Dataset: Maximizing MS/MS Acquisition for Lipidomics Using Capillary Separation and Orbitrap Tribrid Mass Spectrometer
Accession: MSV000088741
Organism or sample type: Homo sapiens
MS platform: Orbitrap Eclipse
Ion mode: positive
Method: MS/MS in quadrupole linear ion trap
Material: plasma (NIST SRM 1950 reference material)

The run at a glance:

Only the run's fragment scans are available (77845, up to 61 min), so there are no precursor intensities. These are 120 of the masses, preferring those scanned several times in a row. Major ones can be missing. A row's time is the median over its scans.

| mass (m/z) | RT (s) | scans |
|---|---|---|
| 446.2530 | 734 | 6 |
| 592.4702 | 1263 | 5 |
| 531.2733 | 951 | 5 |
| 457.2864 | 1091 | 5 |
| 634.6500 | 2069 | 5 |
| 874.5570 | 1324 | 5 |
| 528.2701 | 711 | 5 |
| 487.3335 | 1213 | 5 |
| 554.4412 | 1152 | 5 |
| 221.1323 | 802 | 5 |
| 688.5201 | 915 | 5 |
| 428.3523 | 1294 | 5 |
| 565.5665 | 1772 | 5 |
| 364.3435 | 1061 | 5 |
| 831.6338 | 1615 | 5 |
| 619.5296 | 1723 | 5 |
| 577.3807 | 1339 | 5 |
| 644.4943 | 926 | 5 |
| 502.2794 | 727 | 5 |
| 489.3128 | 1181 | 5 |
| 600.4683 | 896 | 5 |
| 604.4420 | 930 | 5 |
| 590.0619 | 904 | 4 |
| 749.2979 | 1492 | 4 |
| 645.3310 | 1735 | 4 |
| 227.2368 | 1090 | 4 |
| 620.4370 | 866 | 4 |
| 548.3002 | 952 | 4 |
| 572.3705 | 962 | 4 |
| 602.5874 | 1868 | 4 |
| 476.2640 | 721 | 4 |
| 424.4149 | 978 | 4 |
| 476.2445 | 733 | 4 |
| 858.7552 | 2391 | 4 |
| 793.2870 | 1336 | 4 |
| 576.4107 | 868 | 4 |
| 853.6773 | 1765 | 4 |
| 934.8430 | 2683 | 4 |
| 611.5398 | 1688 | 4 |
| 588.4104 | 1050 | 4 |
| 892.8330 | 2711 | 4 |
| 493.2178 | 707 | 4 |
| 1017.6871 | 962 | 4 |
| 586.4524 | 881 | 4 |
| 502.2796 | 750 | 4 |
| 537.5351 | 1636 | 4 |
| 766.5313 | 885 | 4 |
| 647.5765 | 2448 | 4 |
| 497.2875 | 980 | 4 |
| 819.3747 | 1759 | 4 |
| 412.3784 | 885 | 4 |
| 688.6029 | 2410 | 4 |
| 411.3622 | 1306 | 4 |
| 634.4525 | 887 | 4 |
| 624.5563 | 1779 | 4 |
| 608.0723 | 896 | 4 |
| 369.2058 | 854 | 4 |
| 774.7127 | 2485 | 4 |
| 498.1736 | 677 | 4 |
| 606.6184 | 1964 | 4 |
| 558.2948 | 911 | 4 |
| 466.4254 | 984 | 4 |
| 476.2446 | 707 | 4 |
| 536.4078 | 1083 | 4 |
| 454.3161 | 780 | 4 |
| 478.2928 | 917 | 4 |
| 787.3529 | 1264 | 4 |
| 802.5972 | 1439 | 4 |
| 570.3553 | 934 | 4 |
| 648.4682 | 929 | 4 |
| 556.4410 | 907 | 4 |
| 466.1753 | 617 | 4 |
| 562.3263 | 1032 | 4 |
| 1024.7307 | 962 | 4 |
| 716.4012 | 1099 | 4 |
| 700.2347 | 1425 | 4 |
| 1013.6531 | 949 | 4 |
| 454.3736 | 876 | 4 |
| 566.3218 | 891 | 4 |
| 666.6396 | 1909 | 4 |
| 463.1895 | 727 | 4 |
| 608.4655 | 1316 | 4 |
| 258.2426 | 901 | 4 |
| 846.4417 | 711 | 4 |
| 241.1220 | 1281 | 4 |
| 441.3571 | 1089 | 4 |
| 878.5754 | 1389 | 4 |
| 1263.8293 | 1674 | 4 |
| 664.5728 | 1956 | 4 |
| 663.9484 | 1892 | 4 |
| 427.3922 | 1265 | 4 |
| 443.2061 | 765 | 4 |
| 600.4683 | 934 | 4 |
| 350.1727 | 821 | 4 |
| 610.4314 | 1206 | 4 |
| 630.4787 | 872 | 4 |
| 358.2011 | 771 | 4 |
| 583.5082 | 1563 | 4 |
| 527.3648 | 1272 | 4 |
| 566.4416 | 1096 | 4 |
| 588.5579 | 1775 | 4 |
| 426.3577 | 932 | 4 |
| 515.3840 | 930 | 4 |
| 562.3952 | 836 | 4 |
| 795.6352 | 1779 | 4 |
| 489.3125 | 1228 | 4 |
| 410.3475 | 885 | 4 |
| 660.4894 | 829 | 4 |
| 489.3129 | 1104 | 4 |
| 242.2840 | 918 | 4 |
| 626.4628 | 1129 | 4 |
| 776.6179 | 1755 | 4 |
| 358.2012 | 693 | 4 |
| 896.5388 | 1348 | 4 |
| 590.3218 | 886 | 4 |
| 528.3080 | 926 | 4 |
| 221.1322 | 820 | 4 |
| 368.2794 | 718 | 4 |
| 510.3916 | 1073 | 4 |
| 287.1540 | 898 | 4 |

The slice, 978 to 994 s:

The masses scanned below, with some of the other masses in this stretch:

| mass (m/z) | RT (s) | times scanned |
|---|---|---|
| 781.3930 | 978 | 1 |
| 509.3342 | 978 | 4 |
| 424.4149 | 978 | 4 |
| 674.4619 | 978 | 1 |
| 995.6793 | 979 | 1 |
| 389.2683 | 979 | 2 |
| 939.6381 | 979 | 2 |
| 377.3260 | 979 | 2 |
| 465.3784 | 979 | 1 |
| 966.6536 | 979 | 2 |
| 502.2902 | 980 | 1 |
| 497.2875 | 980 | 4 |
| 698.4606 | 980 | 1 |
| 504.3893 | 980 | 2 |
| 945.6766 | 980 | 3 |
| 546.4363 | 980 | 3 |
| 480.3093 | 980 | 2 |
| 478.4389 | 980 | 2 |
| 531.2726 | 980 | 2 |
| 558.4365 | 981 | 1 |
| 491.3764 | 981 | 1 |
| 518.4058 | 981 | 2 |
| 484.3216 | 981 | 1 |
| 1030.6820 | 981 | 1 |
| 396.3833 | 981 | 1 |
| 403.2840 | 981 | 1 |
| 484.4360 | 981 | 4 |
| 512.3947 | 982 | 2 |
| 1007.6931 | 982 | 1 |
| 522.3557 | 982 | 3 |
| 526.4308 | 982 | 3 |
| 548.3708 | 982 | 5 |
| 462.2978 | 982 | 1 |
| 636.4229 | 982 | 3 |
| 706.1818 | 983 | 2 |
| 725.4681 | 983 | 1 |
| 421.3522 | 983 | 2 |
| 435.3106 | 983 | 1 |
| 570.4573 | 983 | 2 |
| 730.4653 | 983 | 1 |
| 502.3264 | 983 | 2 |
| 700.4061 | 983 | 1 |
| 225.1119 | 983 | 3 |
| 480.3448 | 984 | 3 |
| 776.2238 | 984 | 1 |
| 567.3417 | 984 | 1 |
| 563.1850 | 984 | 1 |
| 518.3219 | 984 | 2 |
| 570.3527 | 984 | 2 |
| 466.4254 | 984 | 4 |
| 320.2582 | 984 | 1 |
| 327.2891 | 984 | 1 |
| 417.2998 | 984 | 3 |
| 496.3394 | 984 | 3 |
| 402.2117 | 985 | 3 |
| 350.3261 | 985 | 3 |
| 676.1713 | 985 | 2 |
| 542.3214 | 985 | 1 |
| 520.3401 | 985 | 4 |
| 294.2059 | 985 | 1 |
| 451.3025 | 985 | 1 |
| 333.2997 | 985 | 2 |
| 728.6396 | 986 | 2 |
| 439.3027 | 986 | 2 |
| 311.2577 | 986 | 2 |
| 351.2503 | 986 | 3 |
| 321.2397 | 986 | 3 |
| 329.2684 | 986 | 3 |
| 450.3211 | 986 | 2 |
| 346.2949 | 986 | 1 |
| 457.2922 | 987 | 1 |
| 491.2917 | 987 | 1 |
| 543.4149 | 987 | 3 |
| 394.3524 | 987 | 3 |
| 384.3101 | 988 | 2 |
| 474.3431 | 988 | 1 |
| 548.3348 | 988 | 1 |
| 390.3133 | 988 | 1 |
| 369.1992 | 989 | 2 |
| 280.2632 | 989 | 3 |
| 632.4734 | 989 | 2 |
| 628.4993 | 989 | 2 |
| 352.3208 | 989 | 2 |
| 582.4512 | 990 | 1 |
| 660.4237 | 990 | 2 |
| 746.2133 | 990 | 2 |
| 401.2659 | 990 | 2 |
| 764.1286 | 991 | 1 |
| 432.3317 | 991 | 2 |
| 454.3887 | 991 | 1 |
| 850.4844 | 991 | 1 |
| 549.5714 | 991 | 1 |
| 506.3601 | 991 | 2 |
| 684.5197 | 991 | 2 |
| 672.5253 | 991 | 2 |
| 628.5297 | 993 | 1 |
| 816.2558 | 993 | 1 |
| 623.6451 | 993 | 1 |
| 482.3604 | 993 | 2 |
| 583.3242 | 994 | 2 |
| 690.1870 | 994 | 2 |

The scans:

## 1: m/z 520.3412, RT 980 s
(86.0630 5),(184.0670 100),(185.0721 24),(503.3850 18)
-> Best ion formula, uncertain: C26H51NO7P+. A better scan would help confirm this. Some main peaks are unassigned, so the spectrum may be mixed.

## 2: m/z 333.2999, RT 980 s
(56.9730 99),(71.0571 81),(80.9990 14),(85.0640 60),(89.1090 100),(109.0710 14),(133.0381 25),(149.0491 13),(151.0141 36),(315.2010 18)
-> Ion formula C19H41O4+; adduct and structure open. A better scan would help confirm this. Some main peaks are unassigned, so the spectrum may be mixed.

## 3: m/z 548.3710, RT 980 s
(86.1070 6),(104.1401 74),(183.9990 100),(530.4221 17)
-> Best ion formula, uncertain: C28H55NO7P+.

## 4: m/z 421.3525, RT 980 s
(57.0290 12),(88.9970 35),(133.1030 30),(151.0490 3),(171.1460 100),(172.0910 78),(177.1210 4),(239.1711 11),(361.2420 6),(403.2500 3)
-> Ion formula C23H49O6+; adduct and structure open. A better scan would help confirm this. Some main peaks are unassigned, so the spectrum may be mixed.

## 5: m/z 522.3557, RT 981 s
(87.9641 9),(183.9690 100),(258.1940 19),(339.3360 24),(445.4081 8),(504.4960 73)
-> Ion formula C26H53NO7P+; adduct and structure open. A better scan would help confirm this. Some main peaks are unassigned, so the spectrum may be mixed.

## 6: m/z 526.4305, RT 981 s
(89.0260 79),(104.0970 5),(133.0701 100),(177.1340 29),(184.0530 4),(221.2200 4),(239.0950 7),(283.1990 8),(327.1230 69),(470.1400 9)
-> Best ion formula, uncertain: C27H60NO8+. A better scan would help confirm this.

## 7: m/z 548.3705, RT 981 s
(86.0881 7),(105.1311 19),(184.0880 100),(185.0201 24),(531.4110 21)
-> Best ion formula, uncertain: C28H55NO7P+. (p = 0.53).
Assigned peaks:
- 185.0201: C4H10O6P+

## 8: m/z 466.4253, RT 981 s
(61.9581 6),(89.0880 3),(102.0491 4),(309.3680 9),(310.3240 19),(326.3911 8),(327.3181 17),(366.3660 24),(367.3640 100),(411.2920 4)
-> Best ion formula, uncertain: C29H56NO3+. A better scan would help confirm this. Some main peaks are unassigned, so the spectrum may be mixed.

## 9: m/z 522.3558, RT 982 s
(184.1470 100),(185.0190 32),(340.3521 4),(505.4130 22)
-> Ion formula C26H53NO7P+; adduct and structure open. A better scan would help confirm this.

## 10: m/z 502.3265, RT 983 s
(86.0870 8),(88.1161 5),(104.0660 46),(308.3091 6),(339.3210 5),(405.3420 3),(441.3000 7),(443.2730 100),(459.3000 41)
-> Ion formula C24H50NNaO6P+; adduct and structure open. Another ion of the same compound would help confirm this.

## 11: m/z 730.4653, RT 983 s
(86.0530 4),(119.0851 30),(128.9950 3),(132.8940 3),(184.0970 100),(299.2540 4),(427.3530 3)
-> Tentatively the lipid PS 32:3 (C38H68NO10P, [M+H]+). A better scan would help confirm this. (p = 0.69).
Assigned peaks:
- 184.0970: C9H14NO3+
- 119.0851: C9H11+

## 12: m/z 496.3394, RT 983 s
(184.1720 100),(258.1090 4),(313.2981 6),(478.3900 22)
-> Best ion formula, uncertain: C24H51NO7P+. Some main peaks are unassigned, so the spectrum may be mixed.

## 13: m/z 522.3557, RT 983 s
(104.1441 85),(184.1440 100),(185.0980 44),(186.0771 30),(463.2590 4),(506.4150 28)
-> Ion formula C26H53NO7P+; adduct and structure open. A better scan would help confirm this.

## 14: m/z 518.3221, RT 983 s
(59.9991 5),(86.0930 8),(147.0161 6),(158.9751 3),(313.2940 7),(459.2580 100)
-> Ion formula C24H50NNaO7P+; adduct and structure open. A better scan would help confirm this. Some main peaks are unassigned, so the spectrum may be mixed.

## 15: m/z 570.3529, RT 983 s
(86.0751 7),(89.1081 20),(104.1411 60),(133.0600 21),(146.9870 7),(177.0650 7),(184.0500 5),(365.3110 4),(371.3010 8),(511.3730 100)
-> Best ion formula, uncertain: C28H54NNaO7P+. A better scan would help confirm this. Some main peaks are unassigned, so the spectrum may be mixed.

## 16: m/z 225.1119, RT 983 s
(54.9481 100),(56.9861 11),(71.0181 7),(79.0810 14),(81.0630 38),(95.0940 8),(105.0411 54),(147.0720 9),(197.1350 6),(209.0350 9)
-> Ion formula C12H17O4+; adduct and structure open. A better scan would help confirm this.

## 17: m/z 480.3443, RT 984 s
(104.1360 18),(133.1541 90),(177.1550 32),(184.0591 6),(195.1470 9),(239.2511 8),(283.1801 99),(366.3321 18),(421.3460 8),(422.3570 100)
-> Ion formula C24H51NO6P+; adduct and structure open. A better scan would help confirm this. Some main peaks are unassigned, so the spectrum may be mixed.

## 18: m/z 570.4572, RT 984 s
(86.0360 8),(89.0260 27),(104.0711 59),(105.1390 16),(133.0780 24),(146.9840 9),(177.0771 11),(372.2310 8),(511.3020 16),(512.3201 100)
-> Best ion formula, uncertain: C29H64NO9+. A better scan would help confirm this. Some main peaks are unassigned, so the spectrum may be mixed.

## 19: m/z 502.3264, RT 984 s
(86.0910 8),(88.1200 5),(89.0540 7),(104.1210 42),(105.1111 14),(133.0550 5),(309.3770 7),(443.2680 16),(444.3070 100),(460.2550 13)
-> Best ion formula, uncertain: C24H50NNaO6P+. A better scan would help confirm this. Some main peaks are unassigned, so the spectrum may be mixed.

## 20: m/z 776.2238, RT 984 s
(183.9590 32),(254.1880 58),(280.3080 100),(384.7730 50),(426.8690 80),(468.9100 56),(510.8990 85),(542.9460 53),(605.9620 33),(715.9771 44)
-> Best ion formula, uncertain: C32H42NO21+. Some main peaks are unassigned, so the spectrum may be mixed.

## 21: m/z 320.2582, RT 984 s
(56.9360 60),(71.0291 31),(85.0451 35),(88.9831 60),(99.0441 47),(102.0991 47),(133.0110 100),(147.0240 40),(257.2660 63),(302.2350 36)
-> Best ion formula, uncertain: C20H34NO2+. Some main peaks are unassigned, so the spectrum may be mixed.

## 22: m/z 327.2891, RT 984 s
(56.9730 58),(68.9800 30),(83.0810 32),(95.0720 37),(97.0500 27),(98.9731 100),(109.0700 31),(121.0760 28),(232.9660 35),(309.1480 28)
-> No annotation.

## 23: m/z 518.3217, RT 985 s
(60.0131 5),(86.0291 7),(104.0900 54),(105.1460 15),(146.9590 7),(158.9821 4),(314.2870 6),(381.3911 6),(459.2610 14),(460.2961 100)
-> Ion formula C24H50NNaO7P+; adduct and structure open. A better scan would help confirm this.

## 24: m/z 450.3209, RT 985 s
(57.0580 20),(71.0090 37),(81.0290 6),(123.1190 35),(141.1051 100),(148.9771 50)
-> Best ion formula, uncertain: C26H44NO5+. A better scan would help confirm this. Some main peaks are unassigned, so the spectrum may be mixed.

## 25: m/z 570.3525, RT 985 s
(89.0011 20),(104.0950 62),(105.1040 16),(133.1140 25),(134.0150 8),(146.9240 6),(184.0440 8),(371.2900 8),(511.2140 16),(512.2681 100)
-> Best ion formula, uncertain: C28H54NNaO7P+. A better scan would help confirm this. Some main peaks are unassigned, so the spectrum may be mixed.

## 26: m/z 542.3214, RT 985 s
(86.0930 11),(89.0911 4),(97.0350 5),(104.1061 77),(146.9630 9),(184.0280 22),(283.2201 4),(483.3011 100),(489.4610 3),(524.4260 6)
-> Best ion formula, uncertain: C26H50NNaO7P+. Another ion of the same compound would help confirm this.

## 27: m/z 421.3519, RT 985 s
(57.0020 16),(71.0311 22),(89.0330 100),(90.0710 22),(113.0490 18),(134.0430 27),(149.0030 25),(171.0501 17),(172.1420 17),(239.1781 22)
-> Ion formula C23H49O6+; adduct and structure open. A better scan would help confirm this. Some main peaks are unassigned, so the spectrum may be mixed.

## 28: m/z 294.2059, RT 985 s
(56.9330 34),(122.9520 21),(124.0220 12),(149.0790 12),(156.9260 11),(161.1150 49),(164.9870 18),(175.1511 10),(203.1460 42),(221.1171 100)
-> Best ion formula, uncertain: C17H28NO3+. Some main peaks are unassigned, so the spectrum may be mixed.

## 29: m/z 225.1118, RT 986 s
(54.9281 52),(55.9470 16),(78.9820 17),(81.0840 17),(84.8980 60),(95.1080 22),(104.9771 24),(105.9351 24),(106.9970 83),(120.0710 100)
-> Ion formula C12H17O4+; adduct and structure open. A better scan would help confirm this. Some main peaks are unassigned, so the spectrum may be mixed.

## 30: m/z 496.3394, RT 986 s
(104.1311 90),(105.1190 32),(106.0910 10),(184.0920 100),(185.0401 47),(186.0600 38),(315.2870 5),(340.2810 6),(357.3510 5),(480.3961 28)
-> Best ion formula, uncertain: C24H51NO7P+. A better scan would help confirm this. Some main peaks are unassigned, so the spectrum may be mixed.

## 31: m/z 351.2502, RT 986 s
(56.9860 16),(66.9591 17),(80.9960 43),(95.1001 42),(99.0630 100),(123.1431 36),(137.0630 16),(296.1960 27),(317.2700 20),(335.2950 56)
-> Ion formula C19H36NaO4+; adduct and structure open. Another ion of the same compound would help confirm this. Some main peaks are unassigned, so the spectrum may be mixed.

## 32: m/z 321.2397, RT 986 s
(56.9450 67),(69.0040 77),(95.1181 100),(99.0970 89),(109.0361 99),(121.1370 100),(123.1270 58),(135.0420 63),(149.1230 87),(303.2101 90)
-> No annotation.

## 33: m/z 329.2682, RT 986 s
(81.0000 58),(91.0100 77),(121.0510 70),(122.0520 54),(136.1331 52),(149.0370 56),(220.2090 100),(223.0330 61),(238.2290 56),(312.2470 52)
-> Ion formula C19H37O4+; adduct and structure open. A better scan would help confirm this. Some main peaks are unassigned, so the spectrum may be mixed.

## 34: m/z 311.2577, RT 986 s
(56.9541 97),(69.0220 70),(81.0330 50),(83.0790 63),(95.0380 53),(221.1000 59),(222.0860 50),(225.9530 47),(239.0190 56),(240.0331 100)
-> Ion formula C19H35O3+; adduct and structure open. A better scan would help confirm this. Some main peaks are unassigned, so the spectrum may be mixed.

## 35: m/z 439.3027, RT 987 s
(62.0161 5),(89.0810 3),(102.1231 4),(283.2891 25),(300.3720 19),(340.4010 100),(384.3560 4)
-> Best ion formula, uncertain: C23H44NaO6+. A better scan would help confirm this. Some main peaks are unassigned, so the spectrum may be mixed.

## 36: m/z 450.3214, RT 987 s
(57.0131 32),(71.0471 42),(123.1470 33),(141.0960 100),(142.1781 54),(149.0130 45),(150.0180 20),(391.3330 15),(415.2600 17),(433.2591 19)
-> Best ion formula, uncertain: C26H44NO5+. Some main peaks are unassigned, so the spectrum may be mixed.

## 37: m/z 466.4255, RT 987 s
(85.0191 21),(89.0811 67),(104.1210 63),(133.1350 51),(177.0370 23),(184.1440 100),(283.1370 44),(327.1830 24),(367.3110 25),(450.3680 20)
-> Ion formula C29H56NO3+; adduct and structure open. A better scan would help confirm this. Some main peaks are unassigned, so the spectrum may be mixed.

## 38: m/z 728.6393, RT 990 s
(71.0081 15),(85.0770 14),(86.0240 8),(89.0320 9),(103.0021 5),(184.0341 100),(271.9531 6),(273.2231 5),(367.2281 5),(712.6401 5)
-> Unassigned.

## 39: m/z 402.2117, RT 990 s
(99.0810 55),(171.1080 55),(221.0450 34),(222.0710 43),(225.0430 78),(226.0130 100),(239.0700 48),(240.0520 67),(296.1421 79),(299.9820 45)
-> Likely siloxane background ion. A better scan would help confirm this. (p = 0.93)

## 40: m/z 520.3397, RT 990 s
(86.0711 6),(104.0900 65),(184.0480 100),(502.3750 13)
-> Best ion formula, uncertain: C26H51NO7P+. A better scan would help confirm this. (p = 0.75)

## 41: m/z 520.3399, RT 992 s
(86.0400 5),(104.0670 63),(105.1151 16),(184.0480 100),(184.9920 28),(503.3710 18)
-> Best ion formula, uncertain: C26H51NO7P+. A better scan would help confirm this.

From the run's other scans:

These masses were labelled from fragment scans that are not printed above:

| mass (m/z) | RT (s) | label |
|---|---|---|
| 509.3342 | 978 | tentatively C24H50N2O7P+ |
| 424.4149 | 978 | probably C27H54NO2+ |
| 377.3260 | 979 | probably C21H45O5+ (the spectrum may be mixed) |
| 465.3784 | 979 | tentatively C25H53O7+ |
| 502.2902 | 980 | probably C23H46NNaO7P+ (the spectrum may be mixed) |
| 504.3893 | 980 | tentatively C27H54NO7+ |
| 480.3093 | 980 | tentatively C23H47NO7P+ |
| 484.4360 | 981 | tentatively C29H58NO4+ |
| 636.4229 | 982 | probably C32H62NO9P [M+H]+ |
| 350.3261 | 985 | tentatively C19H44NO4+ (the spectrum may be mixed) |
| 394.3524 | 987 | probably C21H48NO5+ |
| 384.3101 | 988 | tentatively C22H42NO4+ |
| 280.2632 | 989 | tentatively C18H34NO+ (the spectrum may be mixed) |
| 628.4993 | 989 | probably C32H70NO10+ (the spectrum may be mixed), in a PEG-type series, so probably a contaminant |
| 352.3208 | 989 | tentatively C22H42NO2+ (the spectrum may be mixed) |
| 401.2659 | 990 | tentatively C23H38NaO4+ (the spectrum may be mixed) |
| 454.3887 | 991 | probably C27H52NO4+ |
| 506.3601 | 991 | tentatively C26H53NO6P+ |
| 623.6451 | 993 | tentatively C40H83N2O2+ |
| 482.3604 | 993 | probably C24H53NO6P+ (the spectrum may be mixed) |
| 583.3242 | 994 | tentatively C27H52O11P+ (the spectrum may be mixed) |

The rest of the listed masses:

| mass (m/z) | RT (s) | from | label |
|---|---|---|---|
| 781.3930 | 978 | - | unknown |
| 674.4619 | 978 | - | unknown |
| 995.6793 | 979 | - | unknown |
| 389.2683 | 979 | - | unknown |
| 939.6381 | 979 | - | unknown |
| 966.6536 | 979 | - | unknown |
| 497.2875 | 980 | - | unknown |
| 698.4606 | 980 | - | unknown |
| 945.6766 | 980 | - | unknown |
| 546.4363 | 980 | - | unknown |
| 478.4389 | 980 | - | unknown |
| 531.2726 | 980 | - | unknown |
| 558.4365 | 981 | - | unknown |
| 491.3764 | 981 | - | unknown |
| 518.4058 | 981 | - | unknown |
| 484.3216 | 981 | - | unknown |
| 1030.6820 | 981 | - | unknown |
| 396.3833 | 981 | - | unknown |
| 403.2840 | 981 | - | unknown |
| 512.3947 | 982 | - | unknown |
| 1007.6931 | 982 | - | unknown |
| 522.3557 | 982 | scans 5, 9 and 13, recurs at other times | probably C26H53NO7P+ (the spectrum may be mixed) (perhaps background, or a peak's tail) |
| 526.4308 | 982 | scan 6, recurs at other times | tentatively C27H60NO8+ (perhaps background, or a peak's tail) |
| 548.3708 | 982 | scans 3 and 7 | tentatively C28H55NO7P+ |
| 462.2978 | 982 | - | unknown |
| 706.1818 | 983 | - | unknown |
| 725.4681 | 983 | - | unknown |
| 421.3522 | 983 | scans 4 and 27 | probably C23H49O6+ (the spectrum may be mixed) |
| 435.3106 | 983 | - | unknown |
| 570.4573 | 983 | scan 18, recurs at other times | tentatively C29H64NO9+ (the spectrum may be mixed) (perhaps background, or a peak's tail) |
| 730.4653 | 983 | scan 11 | tentatively PS 32:3, C38H68NO10P [M+H]+ |
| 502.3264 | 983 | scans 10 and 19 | probably C24H50NNaO6P+ |
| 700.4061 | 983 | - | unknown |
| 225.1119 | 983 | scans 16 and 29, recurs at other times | probably C12H17O4+ (perhaps background, or a peak's tail) |
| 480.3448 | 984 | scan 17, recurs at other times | probably C24H51NO6P+ (the spectrum may be mixed) (perhaps background, or a peak's tail) |
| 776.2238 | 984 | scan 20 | tentatively C32H42NO21+ (the spectrum may be mixed) |
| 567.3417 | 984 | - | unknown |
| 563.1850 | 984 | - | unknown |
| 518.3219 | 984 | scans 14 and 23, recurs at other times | probably C24H50NNaO7P+ (the spectrum may be mixed) (perhaps background, or a peak's tail) |
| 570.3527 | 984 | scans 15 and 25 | tentatively C28H54NNaO7P+ (the spectrum may be mixed) |
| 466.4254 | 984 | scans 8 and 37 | tentatively C29H56NO3+ (the spectrum may be mixed) |
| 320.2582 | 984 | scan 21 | tentatively C20H34NO2+ (the spectrum may be mixed) |
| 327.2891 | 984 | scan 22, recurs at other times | unknown (perhaps background, or a peak's tail) |
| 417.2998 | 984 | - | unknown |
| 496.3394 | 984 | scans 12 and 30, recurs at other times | tentatively C24H51NO7P+ (the spectrum may be mixed) (perhaps background, or a peak's tail) |
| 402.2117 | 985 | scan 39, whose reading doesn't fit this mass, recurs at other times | unknown (perhaps background, or a peak's tail) |
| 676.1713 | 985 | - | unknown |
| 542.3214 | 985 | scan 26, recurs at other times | tentatively C26H50NNaO7P+ (perhaps background, or a peak's tail) |
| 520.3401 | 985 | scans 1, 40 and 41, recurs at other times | tentatively C26H51NO7P+ (the spectrum may be mixed) (perhaps background, or a peak's tail) |
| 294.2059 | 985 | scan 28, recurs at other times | tentatively C17H28NO3+ (the spectrum may be mixed) (perhaps background, or a peak's tail) |
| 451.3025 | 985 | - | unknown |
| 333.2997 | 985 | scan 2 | probably C19H41O4+ (the spectrum may be mixed) |
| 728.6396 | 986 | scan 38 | unknown |
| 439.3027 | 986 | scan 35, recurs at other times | tentatively C23H44NaO6+ (the spectrum may be mixed) (perhaps background, or a peak's tail) |
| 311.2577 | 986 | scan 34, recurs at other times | probably C19H35O3+ (the spectrum may be mixed) (perhaps background, or a peak's tail) |
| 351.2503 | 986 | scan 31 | probably C19H36NaO4+ (the spectrum may be mixed) |
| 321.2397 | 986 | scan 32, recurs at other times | unknown (perhaps background, or a peak's tail) |
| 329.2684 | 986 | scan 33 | probably C19H37O4+ (the spectrum may be mixed) |
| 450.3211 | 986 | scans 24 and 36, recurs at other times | tentatively C26H44NO5+ (the spectrum may be mixed) (perhaps background, or a peak's tail) |
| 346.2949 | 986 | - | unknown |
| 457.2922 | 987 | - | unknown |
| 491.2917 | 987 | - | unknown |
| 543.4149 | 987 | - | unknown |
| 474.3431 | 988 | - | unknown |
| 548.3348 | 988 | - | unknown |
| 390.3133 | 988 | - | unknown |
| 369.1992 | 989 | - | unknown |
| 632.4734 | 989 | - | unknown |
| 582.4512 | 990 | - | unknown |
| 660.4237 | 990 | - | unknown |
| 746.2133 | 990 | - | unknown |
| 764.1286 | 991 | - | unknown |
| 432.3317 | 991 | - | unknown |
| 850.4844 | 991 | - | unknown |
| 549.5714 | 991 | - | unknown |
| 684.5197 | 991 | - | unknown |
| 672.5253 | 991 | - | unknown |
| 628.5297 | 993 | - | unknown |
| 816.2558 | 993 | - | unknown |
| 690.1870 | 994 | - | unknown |